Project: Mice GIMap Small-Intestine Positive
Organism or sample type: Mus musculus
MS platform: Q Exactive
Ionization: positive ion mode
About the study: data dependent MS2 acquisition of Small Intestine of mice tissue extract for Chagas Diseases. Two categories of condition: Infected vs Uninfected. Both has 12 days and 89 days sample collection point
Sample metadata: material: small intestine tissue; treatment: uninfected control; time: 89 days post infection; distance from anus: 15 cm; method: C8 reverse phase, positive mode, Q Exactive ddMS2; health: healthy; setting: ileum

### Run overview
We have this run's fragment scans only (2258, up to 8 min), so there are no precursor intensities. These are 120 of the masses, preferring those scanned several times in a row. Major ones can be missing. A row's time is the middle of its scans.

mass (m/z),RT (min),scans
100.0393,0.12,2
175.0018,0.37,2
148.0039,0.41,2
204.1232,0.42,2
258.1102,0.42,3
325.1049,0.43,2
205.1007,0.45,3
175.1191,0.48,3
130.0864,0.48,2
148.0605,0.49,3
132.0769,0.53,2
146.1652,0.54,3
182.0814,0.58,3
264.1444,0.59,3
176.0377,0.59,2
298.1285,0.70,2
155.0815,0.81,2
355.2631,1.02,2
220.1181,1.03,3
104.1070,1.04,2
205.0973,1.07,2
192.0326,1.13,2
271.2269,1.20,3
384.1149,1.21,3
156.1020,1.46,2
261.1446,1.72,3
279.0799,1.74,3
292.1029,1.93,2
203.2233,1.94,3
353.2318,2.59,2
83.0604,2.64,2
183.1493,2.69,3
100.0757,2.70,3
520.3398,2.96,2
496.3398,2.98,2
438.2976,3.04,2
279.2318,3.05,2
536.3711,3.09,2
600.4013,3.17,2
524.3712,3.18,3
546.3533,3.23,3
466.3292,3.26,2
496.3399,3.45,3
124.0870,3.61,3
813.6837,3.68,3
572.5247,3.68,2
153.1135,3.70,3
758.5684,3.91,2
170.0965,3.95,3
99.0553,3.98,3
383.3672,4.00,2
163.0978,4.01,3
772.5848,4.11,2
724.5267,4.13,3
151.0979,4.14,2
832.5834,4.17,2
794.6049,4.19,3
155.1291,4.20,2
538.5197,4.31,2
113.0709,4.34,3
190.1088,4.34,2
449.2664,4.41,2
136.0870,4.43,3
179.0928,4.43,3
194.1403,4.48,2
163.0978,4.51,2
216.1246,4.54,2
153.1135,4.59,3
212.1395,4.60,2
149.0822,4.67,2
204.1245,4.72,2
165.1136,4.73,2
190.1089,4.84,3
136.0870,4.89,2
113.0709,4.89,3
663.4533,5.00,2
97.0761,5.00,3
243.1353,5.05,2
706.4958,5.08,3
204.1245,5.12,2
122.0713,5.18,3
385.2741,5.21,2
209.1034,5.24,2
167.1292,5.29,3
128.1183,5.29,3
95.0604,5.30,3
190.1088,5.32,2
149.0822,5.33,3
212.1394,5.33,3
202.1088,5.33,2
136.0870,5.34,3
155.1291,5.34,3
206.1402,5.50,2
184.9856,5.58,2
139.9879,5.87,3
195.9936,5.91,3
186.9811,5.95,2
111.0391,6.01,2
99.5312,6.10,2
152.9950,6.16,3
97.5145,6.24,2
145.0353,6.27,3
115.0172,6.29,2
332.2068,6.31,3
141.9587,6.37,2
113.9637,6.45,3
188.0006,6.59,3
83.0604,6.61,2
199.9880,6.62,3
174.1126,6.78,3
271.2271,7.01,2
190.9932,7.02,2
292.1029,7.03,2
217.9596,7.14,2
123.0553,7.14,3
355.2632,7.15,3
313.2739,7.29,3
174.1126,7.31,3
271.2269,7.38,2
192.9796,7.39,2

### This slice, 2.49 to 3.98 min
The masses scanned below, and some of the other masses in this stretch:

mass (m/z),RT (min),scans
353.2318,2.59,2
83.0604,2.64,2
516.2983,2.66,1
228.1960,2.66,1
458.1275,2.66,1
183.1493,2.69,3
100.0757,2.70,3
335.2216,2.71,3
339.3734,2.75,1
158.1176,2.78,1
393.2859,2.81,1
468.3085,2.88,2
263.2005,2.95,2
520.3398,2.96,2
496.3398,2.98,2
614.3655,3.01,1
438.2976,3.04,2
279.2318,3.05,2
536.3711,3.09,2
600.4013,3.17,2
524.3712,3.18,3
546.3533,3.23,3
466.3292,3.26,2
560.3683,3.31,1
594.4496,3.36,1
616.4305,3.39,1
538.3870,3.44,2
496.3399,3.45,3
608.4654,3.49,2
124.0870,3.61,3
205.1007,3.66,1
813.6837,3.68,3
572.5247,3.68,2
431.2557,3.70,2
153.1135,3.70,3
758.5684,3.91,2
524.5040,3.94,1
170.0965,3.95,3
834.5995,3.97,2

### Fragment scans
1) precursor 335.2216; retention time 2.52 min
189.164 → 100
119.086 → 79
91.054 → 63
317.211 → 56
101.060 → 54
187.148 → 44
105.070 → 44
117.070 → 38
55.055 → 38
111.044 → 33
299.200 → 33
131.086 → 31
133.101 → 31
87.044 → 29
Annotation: Composition C20H31O4+; not identified further. Confidence 1.00.
Fragment ions: 55.055 = C4H7+; 87.044 = C4H7O2+; 91.054 = C7H7+; 101.060 = C5H9O2+; 105.070 = C8H9+; 111.044 = C6H7O2+; 117.070 = C9H9+; 119.086 = C9H11+; 131.086 = C10H11+; 133.101 = C10H13+; 187.148 = C14H19+; 189.164 = C14H21+; 299.200 = C20H27O2+; 317.211 = C20H29O3+
Ranked candidates for C20H32O5 [M+H-H2O]+: PGI2, CCCCCC(O)C=CC1C(O)CC2OC(=CCCCC(=O)O)CC21 0.28; CCCCCC(O)C=CC1C(O)CC2OC(=CCCC(=O)O)CCC21 0.06; something else 0.66

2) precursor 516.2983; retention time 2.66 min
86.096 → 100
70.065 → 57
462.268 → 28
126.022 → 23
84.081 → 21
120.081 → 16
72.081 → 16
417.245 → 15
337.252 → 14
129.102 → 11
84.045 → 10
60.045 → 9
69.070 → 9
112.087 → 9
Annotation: C26H46NO7S+; most likely C26H45NO7S as [M+H]+. No structure assigned. Confidence 0.93. Likely class: Steroids and steroid derivatives.
Fragment ions: 60.045 = C2H6NO+; 69.070 = C5H9+; 70.065 = C4H8N+; 72.081 = C4H10N+; 84.045 = C4H6NO+; 84.081 = C5H10N+; 86.096 = C5H12N+; 120.081 = C8H10N+; 126.022 = C2H8NO3S+; 337.252 = C24H33O+; 417.245 = C25H37O3S+; 462.268 = C26H40NO4S+
Ranked candidates for C26H45NO7S [M+H]+: CC(CCC(=O)NCCS(=O)(=O)O)C1CCC2C3(O)CCC4CC(O)CCC4(C)C3CC(O)C12C 0.08; taurohyocholic acid, CC(CCC(=O)NCCS(=O)(=O)O)C1CCC2C3C(O)C(O)C4CC(O)CCC4(C)C3CCC12C 0.03; something else 0.89

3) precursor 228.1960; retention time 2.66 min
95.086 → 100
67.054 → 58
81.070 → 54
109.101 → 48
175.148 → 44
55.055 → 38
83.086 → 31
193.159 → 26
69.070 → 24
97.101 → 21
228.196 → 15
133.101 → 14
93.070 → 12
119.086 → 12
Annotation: Best ion formula, uncertain: C13H26NO2+. Confidence 0.89. Likely class: Fatty Acyls.
Fragment ions: 55.055 = C4H7+; 67.054 = C5H7+; 69.070 = C5H9+; 81.070 = C6H9+; 83.086 = C6H11+; 93.070 = C7H9+; 95.086 = C7H11+; 97.101 = C7H13+; 109.101 = C8H13+; 119.086 = C9H11+; 133.101 = C10H13+; 175.148 = C13H19+; 193.159 = C13H21O+; 228.196 = C13H26NO2+ precursor

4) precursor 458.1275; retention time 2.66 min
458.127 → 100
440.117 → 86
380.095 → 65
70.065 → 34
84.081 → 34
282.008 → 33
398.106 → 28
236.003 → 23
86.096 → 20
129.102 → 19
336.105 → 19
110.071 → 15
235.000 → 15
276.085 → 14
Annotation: C17H25NNaO12+; most likely C17H25NO12 as [M+Na]+. No structure assigned. This ion alone may not settle the call. Confidence 0.83.
Fragment ions: 70.065 = C4H8N+; 84.081 = C5H10N+; 86.096 = C5H12N+; 236.003 = C6H6NO9+; 276.085 = C12H15NNaO5+; 282.008 = C5H9NNaO11+; 336.105 = C14H19NNaO7+; 380.095 = C15H19NNaO9+; 398.106 = C15H21NNaO10+; 440.117 = C17H23NNaO11+; 458.127 = C17H25NNaO12+ precursor

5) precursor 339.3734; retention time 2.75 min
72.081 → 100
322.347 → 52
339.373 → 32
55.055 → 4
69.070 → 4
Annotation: Tentatively N'-[(Z)-octadec-9-enyl]butane-1,4-diamine, CCCCCCCCC=CCCCCCCCCNCCCCN or a related isomer (C22H46N2, [M+H]+). Confidence 0.69.
Fragment ions: 72.081 = C4H10N+; 322.347 = C22H44N+; 339.373 = C22H47N2+ precursor

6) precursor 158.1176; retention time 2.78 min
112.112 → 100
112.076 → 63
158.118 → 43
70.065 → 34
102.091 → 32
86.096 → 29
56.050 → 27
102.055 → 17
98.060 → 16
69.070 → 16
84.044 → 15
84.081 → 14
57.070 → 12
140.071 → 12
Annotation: Composition C8H16NO2+; not identified further. Confidence 1.00.
Fragment ions: 56.050 = C3H6N+; 57.070 = C4H9+; 69.070 = C5H9+; 70.065 = C4H8N+; 84.044 = C4H6NO+; 84.081 = C5H10N+; 86.096 = C5H12N+; 98.060 = C5H8NO+; 102.055 = C4H8NO2+; 102.091 = C5H12NO+; 112.076 = C6H10NO+; 112.112 = C7H14N+; 158.118 = C8H16NO2+ precursor

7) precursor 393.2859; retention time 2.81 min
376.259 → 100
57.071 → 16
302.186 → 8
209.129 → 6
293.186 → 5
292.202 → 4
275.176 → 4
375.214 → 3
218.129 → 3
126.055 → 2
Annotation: [M+NH4]+ of C21H33N3O3; best candidate, uncertain: CC(C)(C)C(=O)Nc1cc(NC(=O)C(C)(C)C)cc(NC(=O)C(C)(C)C)c1. Confidence 0.60. Likely class: Benzene and substituted derivatives.
Fragment ions: 57.071 = C4H9+; 209.129 = C11H17N2O2+; 292.202 = C16H26N3O2+; 293.186 = C16H25N2O3+; 376.259 = C21H34N3O3+
Ranked candidates for C21H33N3O3 [M+NH4]+: CC(C)(C)C(=O)Nc1cc(NC(=O)C(C)(C)C)cc(NC(=O)C(C)(C)C)c1 0.60; something else 0.40

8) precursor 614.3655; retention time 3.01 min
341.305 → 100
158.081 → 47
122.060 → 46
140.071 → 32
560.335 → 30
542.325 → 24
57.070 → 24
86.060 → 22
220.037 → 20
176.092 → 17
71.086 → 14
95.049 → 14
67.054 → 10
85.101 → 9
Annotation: Mass differences fit 3 H2O to 560.335. Fragments with one fitting formula: 158.081 C7H12NO3+, 140.071 C7H10NO2+, 122.060 C7H8NO+, 95.049 C6H7O+, 86.060 C4H8NO+, 85.101 C6H13+, 71.086 C5H11+, 67.054 C5H7+, 57.070 C4H9+. Tentative formulas, best first: C30H52N3O10+ 0.36. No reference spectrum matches.

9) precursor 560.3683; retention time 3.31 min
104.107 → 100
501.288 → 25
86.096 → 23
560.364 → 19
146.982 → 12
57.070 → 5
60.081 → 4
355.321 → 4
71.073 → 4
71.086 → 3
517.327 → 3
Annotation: A weak lead: LPC 19:0, C27H56NO7P, [M+Na]+. Confidence 0.50.
Fragment ions: 57.070 = C4H9+; 60.081 = C3H10N+; 86.096 = C5H12N+; 104.107 = C5H14NO+; 146.982 = C2H5NaO4P+; 355.321 = C22H43O3+; 560.364 = C27H56NNaO7P+ precursor

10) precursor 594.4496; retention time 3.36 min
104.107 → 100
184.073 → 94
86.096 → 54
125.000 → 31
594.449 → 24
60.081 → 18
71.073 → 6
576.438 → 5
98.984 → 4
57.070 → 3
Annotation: Level 3: LPC 23:0 | C31H64NO7P | [M+H]+. Branching and the place of the chain on the backbone are not determined.
Fragment ions: 60.081 = C3H10N+; 86.096 = C5H12N+; 104.107 = C5H14NO+; 125.000 = C2H6O4P+; 184.073 = C5H15NO4P+; 576.438 = C31H63NO6P+; 594.449 = C31H65NO7P+ precursor

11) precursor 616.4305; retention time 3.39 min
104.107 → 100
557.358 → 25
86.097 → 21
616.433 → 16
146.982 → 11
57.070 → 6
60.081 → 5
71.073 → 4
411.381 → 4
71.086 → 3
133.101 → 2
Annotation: Appears at about the same time as scan 10, and together they fit one molecule, C31H64NO7P, as [M+H]+ there and [M+Na]+ here. That would make the ion C31H64NNaO7P+.
Fragment ions: 57.070 = C4H9+; 60.081 = C3H10N+; 86.097 = C5H12N+; 104.107 = C5H14NO+; 146.982 = C2H5NaO4P+; 557.358 = C28H55NaO7P+; 616.433 = C31H64NNaO7P+ precursor

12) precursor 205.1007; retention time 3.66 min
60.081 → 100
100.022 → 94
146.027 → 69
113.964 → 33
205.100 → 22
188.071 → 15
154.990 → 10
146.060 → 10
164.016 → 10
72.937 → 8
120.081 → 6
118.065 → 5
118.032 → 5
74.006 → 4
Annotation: Best ion formula, uncertain: C8H17N2O2S+. Confidence 0.69. Likely class: Carboxylic acids and derivatives.
Fragment ions: 60.081 = C3H10N+; 100.022 = C4H6NS+; 118.032 = C4H8NOS+; 118.065 = C8H8N+; 120.081 = C8H10N+; 146.027 = C5H8NO2S+; 205.100 = C8H17N2O2S+ precursor
Ranked candidates for C8H17N2O2S [M]+: C[N+](C)(C)CC1NC(C(=O)O)CS1 (in silico) 0.17; something else 0.83

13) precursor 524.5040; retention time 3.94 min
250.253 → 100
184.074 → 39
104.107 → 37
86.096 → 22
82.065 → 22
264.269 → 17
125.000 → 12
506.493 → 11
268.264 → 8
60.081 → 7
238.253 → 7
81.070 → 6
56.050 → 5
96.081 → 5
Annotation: Mass differences fit H2O to 506.493. Fragments with one fitting formula: 104.107 C5H14NO+, 86.096 C5H12N+, 82.065 C5H8N+, 81.070 C6H9+, 60.081 C3H10N+, 56.050 C3H6N+. Commonly read as 104.107 (choline), though other structures fit. No formula scored well. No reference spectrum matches.

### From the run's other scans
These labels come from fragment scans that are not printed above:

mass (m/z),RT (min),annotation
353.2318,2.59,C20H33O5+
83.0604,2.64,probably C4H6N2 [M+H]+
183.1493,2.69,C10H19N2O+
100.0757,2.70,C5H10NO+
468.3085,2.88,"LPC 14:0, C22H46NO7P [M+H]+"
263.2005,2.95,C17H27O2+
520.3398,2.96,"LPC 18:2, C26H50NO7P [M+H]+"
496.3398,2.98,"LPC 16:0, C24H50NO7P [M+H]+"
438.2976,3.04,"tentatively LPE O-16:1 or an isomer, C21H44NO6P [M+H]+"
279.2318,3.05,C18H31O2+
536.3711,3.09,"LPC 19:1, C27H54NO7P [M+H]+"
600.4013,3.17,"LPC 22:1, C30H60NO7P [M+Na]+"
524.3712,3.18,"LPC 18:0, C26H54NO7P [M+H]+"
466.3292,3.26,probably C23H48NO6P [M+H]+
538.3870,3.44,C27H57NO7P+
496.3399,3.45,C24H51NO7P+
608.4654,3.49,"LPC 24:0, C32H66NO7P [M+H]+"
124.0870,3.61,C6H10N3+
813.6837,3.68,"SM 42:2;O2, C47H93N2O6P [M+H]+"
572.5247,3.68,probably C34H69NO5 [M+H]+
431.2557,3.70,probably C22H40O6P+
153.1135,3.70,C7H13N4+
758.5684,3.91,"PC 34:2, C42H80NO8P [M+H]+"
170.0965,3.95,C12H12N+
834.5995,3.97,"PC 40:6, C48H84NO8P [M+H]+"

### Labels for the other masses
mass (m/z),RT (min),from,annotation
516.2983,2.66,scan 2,probably C26H45NO7S [M+H]+
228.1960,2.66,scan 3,tentatively C13H26NO2+
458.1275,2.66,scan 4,probably C17H25NO12 [M+Na]+
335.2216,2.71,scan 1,C20H31O4+
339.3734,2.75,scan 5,"tentatively N'-[(Z)-octadec-9-enyl]butane-1,4-diamine or an isomer, C22H46N2 [M+H]+"
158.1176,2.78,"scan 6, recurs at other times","C8H16NO2+ (perhaps background, or a peak's tail)"
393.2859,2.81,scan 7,"tentatively CC(C)(C)C(=O)Nc1cc(NC(=O)C(C)(C)C)cc(NC(=O)C(C)(C)C)c1, C21H33N3O3 [M+NH4]+, usually a lab contaminant"
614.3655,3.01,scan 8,no label
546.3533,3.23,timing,probably [M+Na]+ of the molecule that gives 524.3712 (LPC 18:0)
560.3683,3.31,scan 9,"tentatively LPC 19:0, C27H56NO7P [M+Na]+"
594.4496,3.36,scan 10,"LPC 23:0, C31H64NO7P [M+H]+"
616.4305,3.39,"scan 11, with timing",probably [M+Na]+ of the molecule that gives 594.4496 (LPC 23:0)
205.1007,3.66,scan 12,tentatively C8H17N2O2S+
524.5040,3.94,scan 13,no label

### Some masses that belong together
- At 3.18 min, 2 masses probably come from one molecule, LPC 18:0 (C26H54NO7P): 524.3712 [M+H]+ and 546.3533 [M+Na]+.
- At 3.36 min, 2 masses probably come from one molecule, LPC 23:0 (C31H64NO7P): 594.4496 [M+H]+ and 616.4305 [M+Na]+.